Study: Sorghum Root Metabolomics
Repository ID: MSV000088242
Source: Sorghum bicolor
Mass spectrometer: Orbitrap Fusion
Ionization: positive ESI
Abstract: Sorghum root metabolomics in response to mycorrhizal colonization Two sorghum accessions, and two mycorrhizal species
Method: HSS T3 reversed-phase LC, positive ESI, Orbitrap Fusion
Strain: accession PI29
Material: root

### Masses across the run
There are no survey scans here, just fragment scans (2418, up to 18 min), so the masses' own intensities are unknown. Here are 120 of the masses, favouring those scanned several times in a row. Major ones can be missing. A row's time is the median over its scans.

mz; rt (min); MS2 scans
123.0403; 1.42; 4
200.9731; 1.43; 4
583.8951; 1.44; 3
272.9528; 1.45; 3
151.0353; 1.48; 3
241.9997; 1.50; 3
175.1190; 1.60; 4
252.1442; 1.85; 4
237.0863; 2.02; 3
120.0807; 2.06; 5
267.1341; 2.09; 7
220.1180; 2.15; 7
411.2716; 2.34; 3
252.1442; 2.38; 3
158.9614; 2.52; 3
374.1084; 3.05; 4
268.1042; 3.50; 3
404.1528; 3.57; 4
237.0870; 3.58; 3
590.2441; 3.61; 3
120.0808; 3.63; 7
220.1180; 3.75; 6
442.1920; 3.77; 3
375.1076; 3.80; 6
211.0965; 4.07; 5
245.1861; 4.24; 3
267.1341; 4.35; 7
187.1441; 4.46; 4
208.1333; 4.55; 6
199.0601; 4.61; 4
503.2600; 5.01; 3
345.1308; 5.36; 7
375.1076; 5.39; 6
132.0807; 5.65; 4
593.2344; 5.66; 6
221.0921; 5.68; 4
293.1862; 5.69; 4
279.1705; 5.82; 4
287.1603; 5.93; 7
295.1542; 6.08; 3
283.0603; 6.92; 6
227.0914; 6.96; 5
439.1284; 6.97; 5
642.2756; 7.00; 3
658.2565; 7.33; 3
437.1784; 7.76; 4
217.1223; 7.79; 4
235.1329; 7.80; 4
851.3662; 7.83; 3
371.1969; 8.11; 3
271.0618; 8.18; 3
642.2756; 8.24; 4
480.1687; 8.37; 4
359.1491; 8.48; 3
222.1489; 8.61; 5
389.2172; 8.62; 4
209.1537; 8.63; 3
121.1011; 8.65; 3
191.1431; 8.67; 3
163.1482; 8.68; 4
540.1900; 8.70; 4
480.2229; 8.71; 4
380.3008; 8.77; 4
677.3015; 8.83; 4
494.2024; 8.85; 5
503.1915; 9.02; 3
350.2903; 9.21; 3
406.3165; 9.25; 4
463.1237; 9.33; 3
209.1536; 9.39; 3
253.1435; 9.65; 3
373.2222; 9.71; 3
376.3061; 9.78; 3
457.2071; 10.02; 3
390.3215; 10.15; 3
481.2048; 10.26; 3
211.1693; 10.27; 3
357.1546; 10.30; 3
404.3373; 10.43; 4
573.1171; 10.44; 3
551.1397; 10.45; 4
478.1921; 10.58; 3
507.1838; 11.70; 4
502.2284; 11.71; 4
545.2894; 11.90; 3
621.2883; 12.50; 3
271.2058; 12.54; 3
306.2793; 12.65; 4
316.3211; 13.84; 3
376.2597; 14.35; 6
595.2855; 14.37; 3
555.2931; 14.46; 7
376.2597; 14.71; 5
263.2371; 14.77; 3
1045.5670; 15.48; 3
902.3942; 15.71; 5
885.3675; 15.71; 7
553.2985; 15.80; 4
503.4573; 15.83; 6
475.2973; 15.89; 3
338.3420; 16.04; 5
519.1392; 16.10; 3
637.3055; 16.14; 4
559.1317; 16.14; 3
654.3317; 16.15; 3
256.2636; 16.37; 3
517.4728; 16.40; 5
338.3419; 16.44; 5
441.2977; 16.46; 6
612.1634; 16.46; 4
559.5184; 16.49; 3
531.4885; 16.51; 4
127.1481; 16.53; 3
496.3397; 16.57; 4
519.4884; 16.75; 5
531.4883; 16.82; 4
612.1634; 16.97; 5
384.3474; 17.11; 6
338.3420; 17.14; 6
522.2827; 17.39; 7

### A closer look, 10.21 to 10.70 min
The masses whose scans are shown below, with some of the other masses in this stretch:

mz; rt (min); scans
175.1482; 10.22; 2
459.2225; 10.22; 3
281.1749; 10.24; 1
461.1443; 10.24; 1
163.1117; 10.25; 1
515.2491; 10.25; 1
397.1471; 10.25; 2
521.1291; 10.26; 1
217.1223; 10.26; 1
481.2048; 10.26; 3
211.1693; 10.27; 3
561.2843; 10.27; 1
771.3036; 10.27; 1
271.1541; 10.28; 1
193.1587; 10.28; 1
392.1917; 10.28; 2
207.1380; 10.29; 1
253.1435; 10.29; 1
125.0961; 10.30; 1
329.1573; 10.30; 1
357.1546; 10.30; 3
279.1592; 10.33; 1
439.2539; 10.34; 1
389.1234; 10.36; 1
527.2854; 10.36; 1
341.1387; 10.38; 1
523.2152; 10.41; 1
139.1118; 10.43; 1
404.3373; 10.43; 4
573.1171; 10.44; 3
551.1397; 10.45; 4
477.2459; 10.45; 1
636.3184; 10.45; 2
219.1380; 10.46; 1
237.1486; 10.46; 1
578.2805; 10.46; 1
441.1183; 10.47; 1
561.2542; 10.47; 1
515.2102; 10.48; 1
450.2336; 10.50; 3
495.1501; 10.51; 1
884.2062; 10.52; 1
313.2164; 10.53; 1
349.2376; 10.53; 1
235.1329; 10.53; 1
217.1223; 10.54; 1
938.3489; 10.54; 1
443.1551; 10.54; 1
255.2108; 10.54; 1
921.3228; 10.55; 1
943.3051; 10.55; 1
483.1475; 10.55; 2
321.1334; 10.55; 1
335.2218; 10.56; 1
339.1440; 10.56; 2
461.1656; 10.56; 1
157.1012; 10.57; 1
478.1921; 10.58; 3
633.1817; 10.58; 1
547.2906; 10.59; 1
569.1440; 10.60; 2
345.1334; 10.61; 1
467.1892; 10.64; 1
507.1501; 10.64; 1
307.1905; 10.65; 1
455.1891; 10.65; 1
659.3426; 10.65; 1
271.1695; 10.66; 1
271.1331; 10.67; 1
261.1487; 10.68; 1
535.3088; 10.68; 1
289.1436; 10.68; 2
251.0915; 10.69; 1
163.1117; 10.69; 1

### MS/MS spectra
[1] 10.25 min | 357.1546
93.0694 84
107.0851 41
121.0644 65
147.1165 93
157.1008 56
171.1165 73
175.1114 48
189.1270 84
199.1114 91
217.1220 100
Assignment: Ion C17H25O8+, likely [M+H]+ of C17H24O8; structure open. Estimated probability 0.81.
Peaks:
- 93.0694 C7H9+
- 107.0851 C8H11+
- 121.0644 C8H9O+
- 147.1165 C11H15+
- 157.1008 C12H13+
- 171.1165 C13H15+
- 175.1114 C12H15O+
- 189.1270 C13H17O+
- 199.1114 C14H15O+
- 217.1220 C14H17O2+

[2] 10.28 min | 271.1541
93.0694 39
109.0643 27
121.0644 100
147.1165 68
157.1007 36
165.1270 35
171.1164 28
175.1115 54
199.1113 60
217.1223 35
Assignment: Ion C14H23O5+, likely [M+H]+ of C14H22O5; structure open. Estimated probability 0.93.
Peaks:
- 93.0694 C7H9+
- 109.0643 C7H9O+
- 121.0644 C8H9O+
- 147.1165 C11H15+
- 157.1007 C12H13+
- 165.1270 C11H17O+
- 171.1164 C13H15+
- 175.1115 C12H15O+
- 199.1113 C14H15O+
- 217.1223 C14H17O2+
Possible structures for C14H22O5 [M+H]+ (probability):
- 10-hydroxy-4,9-dimethyldodeca-3,6-dienedioic acid, CC(=CCC(=O)O)CC=CCC(C)C(O)CC(=O)O, p=15%
- not listed, p=85%

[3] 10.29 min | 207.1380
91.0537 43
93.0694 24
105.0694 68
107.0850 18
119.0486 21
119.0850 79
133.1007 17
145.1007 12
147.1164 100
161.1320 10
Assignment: Composition C13H19O2+; not identified further. Estimated probability 1.00.
Peaks:
- 91.0537 C7H7+
- 93.0694 C7H9+
- 105.0694 C8H9+
- 107.0850 C8H11+
- 119.0486 C8H7O+
- 119.0850 C9H11+
- 133.1007 C10H13+
- 145.1007 C11H13+
- 147.1164 C11H15+
- 161.1320 C12H17+

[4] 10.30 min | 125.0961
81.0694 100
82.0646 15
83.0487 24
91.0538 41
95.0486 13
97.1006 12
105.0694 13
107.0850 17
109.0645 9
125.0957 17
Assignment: Composition C8H13O+; not identified further. May be an in-source fragment. Estimated probability 1.00.
Peaks:
- 81.0694 C6H9+
- 83.0487 C5H7O+
- 91.0538 C7H7+
- 95.0486 C6H7O+
- 97.1006 C7H13+
- 107.0850 C8H11+
- 109.0645 C7H9O+
- 125.0957 precursor

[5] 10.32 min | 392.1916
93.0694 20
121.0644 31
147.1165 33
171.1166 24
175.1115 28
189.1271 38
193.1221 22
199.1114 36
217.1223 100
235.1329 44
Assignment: Likely CC(CC=CCC(C)C(CC(=O)O)OC(=O)CC(=O)O)C(O)CC(=O)O or a close isomer (C17H26O9, [M+NH4]+). Estimated probability 0.73.
Peaks:
- 93.0694 C7H9+
- 121.0644 C8H9O+
- 147.1165 C11H15+
- 171.1166 C13H15+
- 175.1115 C12H15O+
- 189.1271 C13H17O+
- 193.1221 C12H17O2+
- 199.1114 C14H15O+
- 217.1223 C14H17O2+
- 235.1329 C14H19O3+

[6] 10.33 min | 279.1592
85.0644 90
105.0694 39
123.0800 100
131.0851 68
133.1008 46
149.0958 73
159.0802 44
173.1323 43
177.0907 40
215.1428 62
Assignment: Ion C16H23O4+, likely [M+H]+ of C16H22O4; structure open. Estimated probability 0.97.
Peaks:
- 85.0644 C5H9O+
- 105.0694 C8H9+
- 123.0800 C8H11O+
- 131.0851 C10H11+
- 133.1008 C10H13+
- 149.0958 C10H13O+
- 159.0802 C11H11O+
- 173.1323 C13H17+
- 177.0907 C11H13O2+
- 215.1428 C15H19O+

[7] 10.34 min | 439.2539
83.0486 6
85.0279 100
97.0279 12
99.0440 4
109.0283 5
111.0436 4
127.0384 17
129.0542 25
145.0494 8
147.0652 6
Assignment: Ion C20H39O10+, likely [M+H]+ of C20H38O10; structure open. Estimated probability 0.97. Likely class: Fatty Acyls.
Peaks:
- 83.0486 C5H7O+
- 85.0279 C4H5O2+
- 97.0279 C5H5O2+
- 99.0440 C5H7O2+
- 109.0283 C6H5O2+
- 111.0436 C6H7O2+
- 127.0384 C6H7O3+
- 129.0542 C6H9O3+
- 145.0494 C6H9O4+
- 147.0652 C6H11O4+
Possible structures for C20H38O10 [M+H]+ (probability):
- CCCCCCCCOC1OC(CO)C(O)C(O)C1OC1OC(C)C(O)C(O)C1O, p=11%
- CCCCCCCCOC1OC(CO)C(OC2OC(C)C(O)C(O)C2O)C(O)C1O, p=4%
- CCCCCCCCOC1OC(COC2OC(C)C(O)C(O)C2O)C(O)C(O)C1O, p=4%
- CCCCCCCCOC1OC(CO)C(O)C(OC2OC(C)C(O)C(O)C2O)C1O, p=3%
- not listed, p=78%

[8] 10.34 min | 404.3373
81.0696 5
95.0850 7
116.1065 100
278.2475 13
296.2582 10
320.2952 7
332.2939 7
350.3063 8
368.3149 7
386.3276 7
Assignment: Ion C22H46NO5+, likely [M+H]+ of C22H45NO5; structure open. Estimated probability 0.80.
Peaks:
- 81.0696 C6H9+
- 95.0850 C7H11+
- 116.1065 C6H14NO+
- 332.2939 C22H38NO+
- 368.3149 C22H42NO3+

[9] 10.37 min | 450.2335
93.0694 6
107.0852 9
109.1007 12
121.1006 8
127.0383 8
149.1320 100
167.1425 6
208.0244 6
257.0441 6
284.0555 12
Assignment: Ion C20H36NO10+, likely [M+NH4]+ of C20H32O10; structure open. Estimated probability 0.96.
Peaks:
- 93.0694 C7H9+
- 107.0852 C8H11+
- 109.1007 C8H13+
- 121.1006 C9H13+
- 127.0383 C6H7O3+
- 149.1320 C11H17+
- 167.1425 C11H19O+

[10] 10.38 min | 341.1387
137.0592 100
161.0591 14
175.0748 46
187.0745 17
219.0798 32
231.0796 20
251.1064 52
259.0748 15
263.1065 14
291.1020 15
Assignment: Composition C20H21O5+; not identified further. Estimated probability 1.00.
Peaks:
- 137.0592 C8H9O2+
- 161.0591 C10H9O2+
- 175.0748 C11H11O2+
- 187.0745 C12H11O2+
- 219.0798 C16H11O+
- 231.0796 C17H11O+
- 251.1064 C17H15O2+
- 259.0748 C18H11O2+
- 263.1065 C18H15O2+

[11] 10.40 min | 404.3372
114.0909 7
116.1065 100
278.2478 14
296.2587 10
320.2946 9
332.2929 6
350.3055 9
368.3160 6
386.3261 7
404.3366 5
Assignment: Ion C22H46NO5+, likely [M+H]+ of C22H45NO5; structure open. Estimated probability 0.79.
Peaks:
- 114.0909 C6H12NO+
- 116.1065 C6H14NO+
- 320.2946 C21H38NO+
- 332.2929 C22H38NO+
- 386.3261 C22H44NO4+
- 404.3366 precursor

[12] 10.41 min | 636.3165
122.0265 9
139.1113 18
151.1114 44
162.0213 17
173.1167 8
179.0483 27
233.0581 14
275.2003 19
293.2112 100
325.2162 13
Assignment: Ion C28H50N3O11S+, likely [M+H]+ of C28H49N3O11S; structure open. Estimated probability 0.84. Likely class: Carboxylic acids and derivatives.
Peaks:
- 122.0265 C3H8NO2S+
- 139.1113 C9H15O+
- 151.1114 C10H15O+
- 162.0213 C5H8NO3S+
- 173.1167 C9H17O3+
- 275.2003 C18H27O2+
- 325.2162 C17H31N3OS+•

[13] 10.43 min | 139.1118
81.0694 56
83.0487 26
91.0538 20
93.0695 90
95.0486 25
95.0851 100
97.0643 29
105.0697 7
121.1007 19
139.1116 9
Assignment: Composition C9H15O+; not identified further. Estimated probability 1.00.
Peaks:
- 81.0694 C6H9+
- 83.0487 C5H7O+
- 91.0538 C7H7+
- 93.0695 C7H9+
- 95.0486 C6H7O+
- 95.0851 C7H11+
- 97.0643 C6H9O+
- 105.0697 C8H9+
- 121.1007 C9H13+
- 139.1116 precursor

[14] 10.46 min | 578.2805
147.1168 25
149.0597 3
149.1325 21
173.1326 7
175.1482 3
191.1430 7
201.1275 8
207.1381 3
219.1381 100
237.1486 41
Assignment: Ion C26H44NO13+, likely [M+NH4]+ of C26H40O13; structure open. Estimated probability 0.99.
Peaks:
- 147.1168 C11H15+
- 149.1325 C11H17+
- 173.1326 C13H17+
- 191.1430 C13H19O+
- 201.1275 C14H17O+
- 219.1381 C14H19O2+
- 237.1486 C14H21O3+

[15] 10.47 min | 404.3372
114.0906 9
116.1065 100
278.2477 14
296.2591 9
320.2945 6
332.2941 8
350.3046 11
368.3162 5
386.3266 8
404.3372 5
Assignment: Ion C22H46NO5+, likely [M+H]+ of C22H45NO5; structure open. Estimated probability 0.79.
Peaks:
- 114.0906 C6H12NO+
- 116.1065 C6H14NO+
- 320.2945 C21H38NO+
- 332.2941 C22H38NO+
- 350.3046 C22H40NO2+
- 404.3372 precursor

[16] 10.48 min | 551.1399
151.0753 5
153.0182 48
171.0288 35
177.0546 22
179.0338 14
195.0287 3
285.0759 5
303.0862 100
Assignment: Ion C25H27O14+, likely [M+H]+ of C25H26O14; structure open. Estimated probability 0.99. Likely class: Flavonoids.
Peaks:
- 151.0753 C9H11O2+
- 153.0182 C7H5O4+
- 171.0288 C7H7O5+
- 177.0546 C10H9O3+
- 179.0338 C9H7O4+
Possible structures for C25H26O14 [M+H]+ (probability):
- COc1ccc(C2CC(=O)c3c(O)cc(OC4OC(COC(=O)CC(=O)O)C(O)C(O)C4O)cc3O2)cc1O (in silico), p=19%
- not listed, p=81%

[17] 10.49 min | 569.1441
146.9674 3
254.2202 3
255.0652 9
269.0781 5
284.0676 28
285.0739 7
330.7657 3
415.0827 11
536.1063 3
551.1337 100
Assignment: Ion C32H25O10+, likely [M+H]+ of C32H24O10; structure open.

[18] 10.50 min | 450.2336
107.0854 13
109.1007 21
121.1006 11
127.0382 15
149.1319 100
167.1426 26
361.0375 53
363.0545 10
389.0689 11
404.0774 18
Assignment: Ion C20H36NO10+, likely [M+NH4]+ of C20H32O10; structure open. Estimated probability 0.92.
Peaks:
- 107.0854 C8H11+
- 109.1007 C8H13+
- 121.1006 C9H13+
- 127.0382 C6H7O3+
- 149.1319 C11H17+
- 167.1426 C11H19O+

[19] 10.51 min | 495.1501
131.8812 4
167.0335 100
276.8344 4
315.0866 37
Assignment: Composition C23H27O12+; not identified further. Estimated probability 0.93.
Peaks:
- 167.0335 C8H7O4+

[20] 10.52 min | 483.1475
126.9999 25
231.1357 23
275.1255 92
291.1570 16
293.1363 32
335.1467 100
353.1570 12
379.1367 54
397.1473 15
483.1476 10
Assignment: Ion C20H28NaO12+, likely [M+Na]+ of C20H28O12; structure open. Estimated probability 0.98.
Peaks:
- 126.9999 C3H4NaO4+
- 231.1357 C13H20NaO2+
- 335.1467 C18H23O6+
- 379.1367 C19H23O8+
- 397.1473 C19H25O9+
- 483.1476 precursor

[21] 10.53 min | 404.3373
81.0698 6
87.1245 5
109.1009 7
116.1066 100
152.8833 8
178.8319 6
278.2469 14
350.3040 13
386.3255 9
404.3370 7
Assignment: Ion C22H46NO5+, likely [M+H]+ of C22H45NO5; structure open. Estimated probability 0.77.
Peaks:
- 81.0698 C6H9+
- 109.1009 C8H13+
- 116.1066 C6H14NO+
- 350.3040 C22H40NO2+
- 386.3255 C22H44NO4+
- 404.3370 precursor

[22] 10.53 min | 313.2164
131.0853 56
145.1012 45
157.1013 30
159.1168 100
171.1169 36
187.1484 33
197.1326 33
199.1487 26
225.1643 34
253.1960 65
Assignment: Composition C21H29O2+; not identified further. Estimated probability 1.00.
Peaks:
- 131.0853 C10H11+
- 145.1012 C11H13+
- 157.1013 C12H13+
- 159.1168 C12H15+
- 171.1169 C13H15+
- 187.1484 C14H19+
- 197.1326 C15H17+

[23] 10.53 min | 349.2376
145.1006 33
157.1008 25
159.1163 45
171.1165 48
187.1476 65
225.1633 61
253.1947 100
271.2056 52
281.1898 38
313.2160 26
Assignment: Composition C21H33O4+; not identified further. Estimated probability 1.00.
Peaks:
- 145.1006 C11H13+
- 157.1008 C12H13+
- 159.1163 C12H15+
- 171.1165 C13H15+
- 187.1476 C14H19+
- 253.1947 C19H25+
- 271.2056 C19H27O+
- 281.1898 C20H25O+
- 313.2160 C21H29O2+

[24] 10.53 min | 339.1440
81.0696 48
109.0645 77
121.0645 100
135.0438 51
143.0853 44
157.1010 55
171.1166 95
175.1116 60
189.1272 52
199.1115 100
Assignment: Formula only (level 4): ion C17H23O7+; adduct uncertain.
Peaks:
- 81.0696 C6H9+
- 109.0645 C7H9O+
- 121.0645 C8H9O+
- 135.0438 C8H7O2+
- 143.0853 C11H11+
- 157.1010 C12H13+
- 171.1166 C13H15+
- 175.1116 C12H15O+
- 189.1272 C13H17O+
- 199.1115 C14H15O+

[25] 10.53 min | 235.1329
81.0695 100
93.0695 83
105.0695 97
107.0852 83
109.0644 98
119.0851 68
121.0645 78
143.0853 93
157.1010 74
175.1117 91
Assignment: Composition C14H19O3+; not identified further. Estimated probability 1.00.
Peaks:
- 81.0695 C6H9+
- 93.0695 C7H9+
- 105.0695 C8H9+
- 107.0852 C8H11+
- 109.0644 C7H9O+
- 119.0851 C9H11+
- 121.0645 C8H9O+
- 143.0853 C11H11+
- 157.1010 C12H13+
- 175.1117 C12H15O+

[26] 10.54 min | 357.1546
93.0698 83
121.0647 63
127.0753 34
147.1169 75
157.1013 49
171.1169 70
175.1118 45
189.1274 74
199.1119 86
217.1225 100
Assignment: This mass peaks at the same time as that of scan 5, and together they fit one molecule, C17H26O9, as [M+NH4]+ there and [M+H-H2O]+ here. That would make the ion C17H25O8+.
Peaks:
- 93.0698 C7H9+
- 121.0647 C8H9O+
- 127.0753 C7H11O2+
- 147.1169 C11H15+
- 157.1013 C12H13+
- 171.1169 C13H15+
- 175.1118 C12H15O+
- 189.1274 C13H17O+
- 199.1119 C14H15O+
- 217.1225 C14H17O2+

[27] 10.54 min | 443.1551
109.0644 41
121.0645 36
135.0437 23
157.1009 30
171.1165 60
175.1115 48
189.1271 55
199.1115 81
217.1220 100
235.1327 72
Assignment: Ion C20H27O11+; neutral C20H26O11, RDBE 8; structure open.
Peaks:
- 109.0644 C7H9O+
- 121.0645 C8H9O+
- 135.0437 C8H7O2+
- 157.1009 C12H13+
- 171.1165 C13H15+
- 175.1115 C12H15O+
- 189.1271 C13H17O+
- 199.1115 C14H15O+
- 217.1220 C14H17O2+
- 235.1327 C14H19O3+

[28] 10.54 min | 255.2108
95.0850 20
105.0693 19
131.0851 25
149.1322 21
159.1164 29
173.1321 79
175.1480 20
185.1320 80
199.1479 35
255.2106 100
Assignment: Composition C19H27+; not identified further. Estimated probability 1.00.
Peaks:
- 95.0850 C7H11+
- 105.0693 C8H9+
- 131.0851 C10H11+
- 149.1322 C11H17+
- 159.1164 C12H15+
- 173.1321 C13H17+
- 175.1480 C13H19+
- 185.1320 C14H17+
- 199.1479 C15H19+
- 255.2106 precursor

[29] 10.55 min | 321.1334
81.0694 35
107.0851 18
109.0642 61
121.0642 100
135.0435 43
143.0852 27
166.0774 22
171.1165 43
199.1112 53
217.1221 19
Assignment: Ion C17H21O6+, likely [M+H]+ of C17H20O6; structure open. Estimated probability 0.92.
Peaks:
- 81.0694 C6H9+
- 107.0851 C8H11+
- 109.0642 C7H9O+
- 121.0642 C8H9O+
- 135.0435 C8H7O2+
- 143.0852 C11H11+
- 166.0774 C13H10+•
- 171.1165 C13H15+
- 199.1112 C14H15O+
- 217.1221 C14H17O2+

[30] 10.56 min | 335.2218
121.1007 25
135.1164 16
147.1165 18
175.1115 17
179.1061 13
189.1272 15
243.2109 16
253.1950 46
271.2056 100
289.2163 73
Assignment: Ion C20H31O4+, likely [M+H]+ of C20H30O4; structure open. Estimated probability 0.91.
Peaks:
- 121.1007 C9H13+
- 135.1164 C10H15+
- 147.1165 C11H15+
- 175.1115 C12H15O+
- 179.1061 C11H15O2+
- 189.1272 C13H17O+
- 253.1950 C19H25+
- 271.2056 C19H27O+
Possible structures for C20H30O4 [M+H]+ (probability):
- C=CC1(C)CC(O)C2(CCC3C(C)(C(=O)O)CCCC3(C)C2=O)C1, p=11%
- 8alpha-8-Hydroxy-12-oxo-13-abieten-18-oic acid, CC(C)C1=CC2(O)CCC3C(C)(C(=O)O)CCCC3(C)C2CC1=O, p=5%
- CC1C(=O)C23CCC4C(C)(C(=O)O)CCCC4(C)C2(O)CCC1C3, p=4%
- not listed, p=80%

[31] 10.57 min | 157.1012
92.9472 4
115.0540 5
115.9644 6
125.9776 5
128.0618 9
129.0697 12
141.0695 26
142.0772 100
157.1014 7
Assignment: Composition C12H13+; not identified further. Estimated probability 1.00.
Peaks:
- 115.0540 C9H7+
- 129.0697 C10H9+
- 141.0695 C11H9+
- 142.0772 C11H10+•
- 157.1014 precursor

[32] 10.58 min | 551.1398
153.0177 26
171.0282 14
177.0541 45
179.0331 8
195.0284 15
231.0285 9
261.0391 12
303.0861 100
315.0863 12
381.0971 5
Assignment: Ion C25H27O14+, likely [M+H]+ of C25H26O14; structure open. Estimated probability 0.96. Likely class: Flavonoids.
Peaks:
- 153.0177 C7H5O4+
- 171.0282 C7H7O5+
- 177.0541 C10H9O3+
- 179.0331 C9H7O4+
- 195.0284 C9H7O5+
- 231.0285 C12H7O5+
- 261.0391 C13H9O6+
- 303.0861 C16H15O6+
Possible structures for C25H26O14 [M+H]+ (probability):
- COc1ccc(C2CC(=O)c3c(O)cc(OC4OC(COC(=O)CC(=O)O)C(O)C(O)C4O)cc3O2)cc1O (in silico), p=19%
- not listed, p=81%

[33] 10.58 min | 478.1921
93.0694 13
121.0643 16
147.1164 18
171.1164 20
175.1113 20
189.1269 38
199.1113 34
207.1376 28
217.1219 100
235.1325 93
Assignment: Comes out with scan 20, and the two masses fit one molecule, C20H28O12, as [M+Na]+ there and [M+NH4]+ here. That would make the ion C20H32NO12+.
Peaks:
- 93.0694 C7H9+
- 121.0643 C8H9O+
- 147.1164 C11H15+
- 171.1164 C13H15+
- 175.1113 C12H15O+
- 189.1269 C13H17O+
- 199.1113 C14H15O+
- 207.1376 C13H19O2+
- 217.1219 C14H17O2+
- 235.1325 C14H19O3+

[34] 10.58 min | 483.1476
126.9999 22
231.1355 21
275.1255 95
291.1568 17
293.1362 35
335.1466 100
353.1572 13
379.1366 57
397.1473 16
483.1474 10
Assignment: Ion C20H28NaO12+, likely [M+Na]+ of C20H28O12; structure open.

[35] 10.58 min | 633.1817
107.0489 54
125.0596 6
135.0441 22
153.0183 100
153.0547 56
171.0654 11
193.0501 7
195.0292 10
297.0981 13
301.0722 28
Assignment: Ion C30H33O15+, likely [M+H]+ of C30H32O15; structure open. Estimated probability 0.91.
Peaks:
- 107.0489 C7H7O+
- 125.0596 C7H9O2+
- 135.0441 C8H7O2+
- 153.0183 C7H5O4+
- 153.0547 C8H9O3+
- 171.0654 C8H11O4+

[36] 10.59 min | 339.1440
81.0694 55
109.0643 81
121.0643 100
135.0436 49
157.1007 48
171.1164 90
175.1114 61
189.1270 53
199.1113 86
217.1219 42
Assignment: Ion C17H23O7+, likely [M+H]+ of C17H22O7; structure open. Estimated probability 0.85.
Peaks:
- 81.0694 C6H9+
- 109.0643 C7H9O+
- 121.0643 C8H9O+
- 135.0436 C8H7O2+
- 157.1007 C12H13+
- 171.1164 C13H15+
- 175.1114 C12H15O+
- 189.1270 C13H17O+
- 199.1113 C14H15O+
- 217.1219 C14H17O2+

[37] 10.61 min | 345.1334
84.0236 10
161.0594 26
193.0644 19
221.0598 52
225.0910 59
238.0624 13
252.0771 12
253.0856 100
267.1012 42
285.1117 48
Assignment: Composition C19H21O6+; not identified further. Estimated probability 1.00.
Peaks:
- 161.0594 C10H9O2+
- 193.0644 C14H9O+
- 225.0910 C15H13O2+
- 238.0624 C15H10O3+•
- 252.0771 C16H12O3+•
- 253.0856 C16H13O3+
- 267.1012 C17H15O3+
- 285.1117 C17H17O4+

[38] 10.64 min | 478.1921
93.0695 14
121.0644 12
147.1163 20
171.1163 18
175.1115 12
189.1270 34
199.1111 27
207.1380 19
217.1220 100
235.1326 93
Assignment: Comes out with scan 20, and together they fit one molecule, C20H28O12, as [M+Na]+ there and [M+NH4]+ here. The ion is then C20H32NO12+.
Peaks:
- 93.0695 C7H9+
- 121.0644 C8H9O+
- 147.1163 C11H15+
- 171.1163 C13H15+
- 175.1115 C12H15O+
- 189.1270 C13H17O+
- 199.1111 C14H15O+
- 207.1380 C13H19O2+
- 217.1220 C14H17O2+
- 235.1326 C14H19O3+

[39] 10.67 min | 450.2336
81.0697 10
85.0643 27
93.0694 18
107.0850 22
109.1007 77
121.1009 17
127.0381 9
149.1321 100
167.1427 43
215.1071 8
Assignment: Ion C20H36NO10+, likely [M+NH4]+ of C20H32O10; structure open. This scan alone may not settle the call. Estimated probability 0.90.
Peaks:
- 81.0697 C6H9+
- 85.0643 C5H9O+
- 93.0694 C7H9+
- 107.0850 C8H11+
- 109.1007 C8H13+
- 121.1009 C9H13+
- 127.0381 C6H7O3+
- 149.1321 C11H17+
- 167.1427 C11H19O+

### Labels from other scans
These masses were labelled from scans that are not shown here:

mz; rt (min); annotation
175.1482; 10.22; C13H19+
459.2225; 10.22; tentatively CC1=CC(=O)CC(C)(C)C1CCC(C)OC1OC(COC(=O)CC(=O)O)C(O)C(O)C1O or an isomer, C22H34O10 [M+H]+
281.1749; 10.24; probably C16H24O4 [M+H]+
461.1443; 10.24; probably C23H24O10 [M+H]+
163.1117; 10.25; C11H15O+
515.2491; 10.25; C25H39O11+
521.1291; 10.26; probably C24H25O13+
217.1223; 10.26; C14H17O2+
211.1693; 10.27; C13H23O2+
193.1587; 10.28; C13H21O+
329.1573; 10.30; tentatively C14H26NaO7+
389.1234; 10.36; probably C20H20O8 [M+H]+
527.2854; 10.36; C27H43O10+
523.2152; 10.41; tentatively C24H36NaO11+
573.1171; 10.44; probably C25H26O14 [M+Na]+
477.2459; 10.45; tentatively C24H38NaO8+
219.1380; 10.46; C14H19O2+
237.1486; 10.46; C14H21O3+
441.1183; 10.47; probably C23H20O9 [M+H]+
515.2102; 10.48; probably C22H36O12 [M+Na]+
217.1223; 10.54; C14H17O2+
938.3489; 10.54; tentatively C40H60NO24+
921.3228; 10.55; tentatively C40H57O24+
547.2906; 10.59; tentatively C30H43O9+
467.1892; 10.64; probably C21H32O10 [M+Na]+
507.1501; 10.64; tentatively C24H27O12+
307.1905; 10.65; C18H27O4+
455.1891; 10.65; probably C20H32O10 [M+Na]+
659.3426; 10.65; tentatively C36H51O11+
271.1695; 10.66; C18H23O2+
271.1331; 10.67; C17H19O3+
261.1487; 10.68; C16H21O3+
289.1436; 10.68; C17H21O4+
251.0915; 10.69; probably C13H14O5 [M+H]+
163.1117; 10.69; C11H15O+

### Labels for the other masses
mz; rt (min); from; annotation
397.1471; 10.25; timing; probably [M+Na]+ of the molecule that gives 392.1917 (C17H26O9)
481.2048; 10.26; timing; probably [M+Na]+ of the molecule that gives 459.2225 (C22H34O10)
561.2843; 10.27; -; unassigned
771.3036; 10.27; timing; probably [2M+Na]+ of the molecule that gives 392.1917 (C17H26O9)
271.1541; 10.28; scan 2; probably C14H22O5 [M+H]+
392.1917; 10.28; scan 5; likely CC(CC=CCC(C)C(CC(=O)O)OC(=O)CC(=O)O)C(O)CC(=O)O or an isomer, C17H26O9 [M+NH4]+
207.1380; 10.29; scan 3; C13H19O2+
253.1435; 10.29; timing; probably [M+H-H2O]+ of the molecule that gives 271.1541 (C14H22O5)
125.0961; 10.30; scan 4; C8H13O+
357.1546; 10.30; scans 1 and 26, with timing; probably [M+H-H2O]+ of the molecule that gives 392.1917 (C17H26O9)
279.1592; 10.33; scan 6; probably C16H22O4 [M+H]+
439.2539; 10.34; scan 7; probably C20H38O10 [M+H]+
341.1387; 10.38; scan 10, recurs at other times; C20H21O5+ (perhaps background, or a peak's tail)
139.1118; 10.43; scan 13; C9H15O+
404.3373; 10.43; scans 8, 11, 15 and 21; probably C22H45NO5 [M+H]+
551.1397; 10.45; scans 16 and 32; probably C25H26O14 [M+H]+
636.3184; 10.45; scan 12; probably C28H49N3O11S [M+H]+
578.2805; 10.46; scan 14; probably C26H40O13 [M+NH4]+
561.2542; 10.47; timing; probably [M+H]+ of the molecule that gives 578.2805 (C26H40O13)
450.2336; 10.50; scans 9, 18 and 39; probably C20H32O10 [M+NH4]+
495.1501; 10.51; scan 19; C23H27O12+
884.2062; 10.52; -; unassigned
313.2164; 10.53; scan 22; C21H29O2+
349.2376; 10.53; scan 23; C21H33O4+
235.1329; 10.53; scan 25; C14H19O3+
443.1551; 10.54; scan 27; C20H27O11+
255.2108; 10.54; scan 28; C19H27+
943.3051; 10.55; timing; probably [2M+Na]+ of the molecule that gives 483.1475 (C20H28O12)
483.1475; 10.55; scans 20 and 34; probably C20H28O12 [M+Na]+
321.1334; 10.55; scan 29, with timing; probably [M+H-H2O]+ of the molecule that gives 339.1440 (C17H22O7)
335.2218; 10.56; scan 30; probably C20H30O4 [M+H]+
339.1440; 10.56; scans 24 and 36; probably C17H22O7 [M+H]+
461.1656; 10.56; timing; probably [M+H]+ of the molecule that gives 483.1475 (C20H28O12)
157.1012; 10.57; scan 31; C12H13+
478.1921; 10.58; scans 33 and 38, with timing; probably [M+NH4]+ of the molecule that gives 483.1475 (C20H28O12)
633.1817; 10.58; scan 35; probably C30H32O15 [M+H]+
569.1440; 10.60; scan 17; probably C32H24O10 [M+H]+
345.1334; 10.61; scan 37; C19H21O6+
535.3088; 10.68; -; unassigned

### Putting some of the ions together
- At 10.22 min, 2 masses probably come from one molecule, tentatively CC1=CC(=O)CC(C)(C)C1CCC(C)OC1OC(COC(=O)CC(=O)O)C(O)C(O)C1O or an isomer (C22H34O10): 459.2225 [M+H]+ and 481.2048 [M+Na]+.
- At 10.28 min, 2 masses probably come from one molecule, C14H22O5: 271.1541 [M+H]+ and 253.1435 [M+H-H2O]+.
- At 10.28 min, 4 masses probably come from one molecule, likely CC(CC=CCC(C)C(CC(=O)O)OC(=O)CC(=O)O)C(O)CC(=O)O or an isomer (C17H26O9): 392.1917 [M+NH4]+, 397.1471 [M+Na]+, 357.1546 [M+H-H2O]+ and 771.3036 [2M+Na]+.
- At 10.46 min, 2 masses probably come from one molecule, C26H40O13: 578.2805 [M+NH4]+ and 561.2542 [M+H]+.
- At 10.55 min, 4 masses probably come from one molecule, C20H28O12: 483.1475 [M+Na]+, 461.1656 [M+H]+, 478.1921 [M+NH4]+ and 943.3051 [2M+Na]+.
- At 10.56 min, 2 masses probably come from one molecule, C17H22O7: 339.1440 [M+H]+ and 321.1334 [M+H-H2O]+.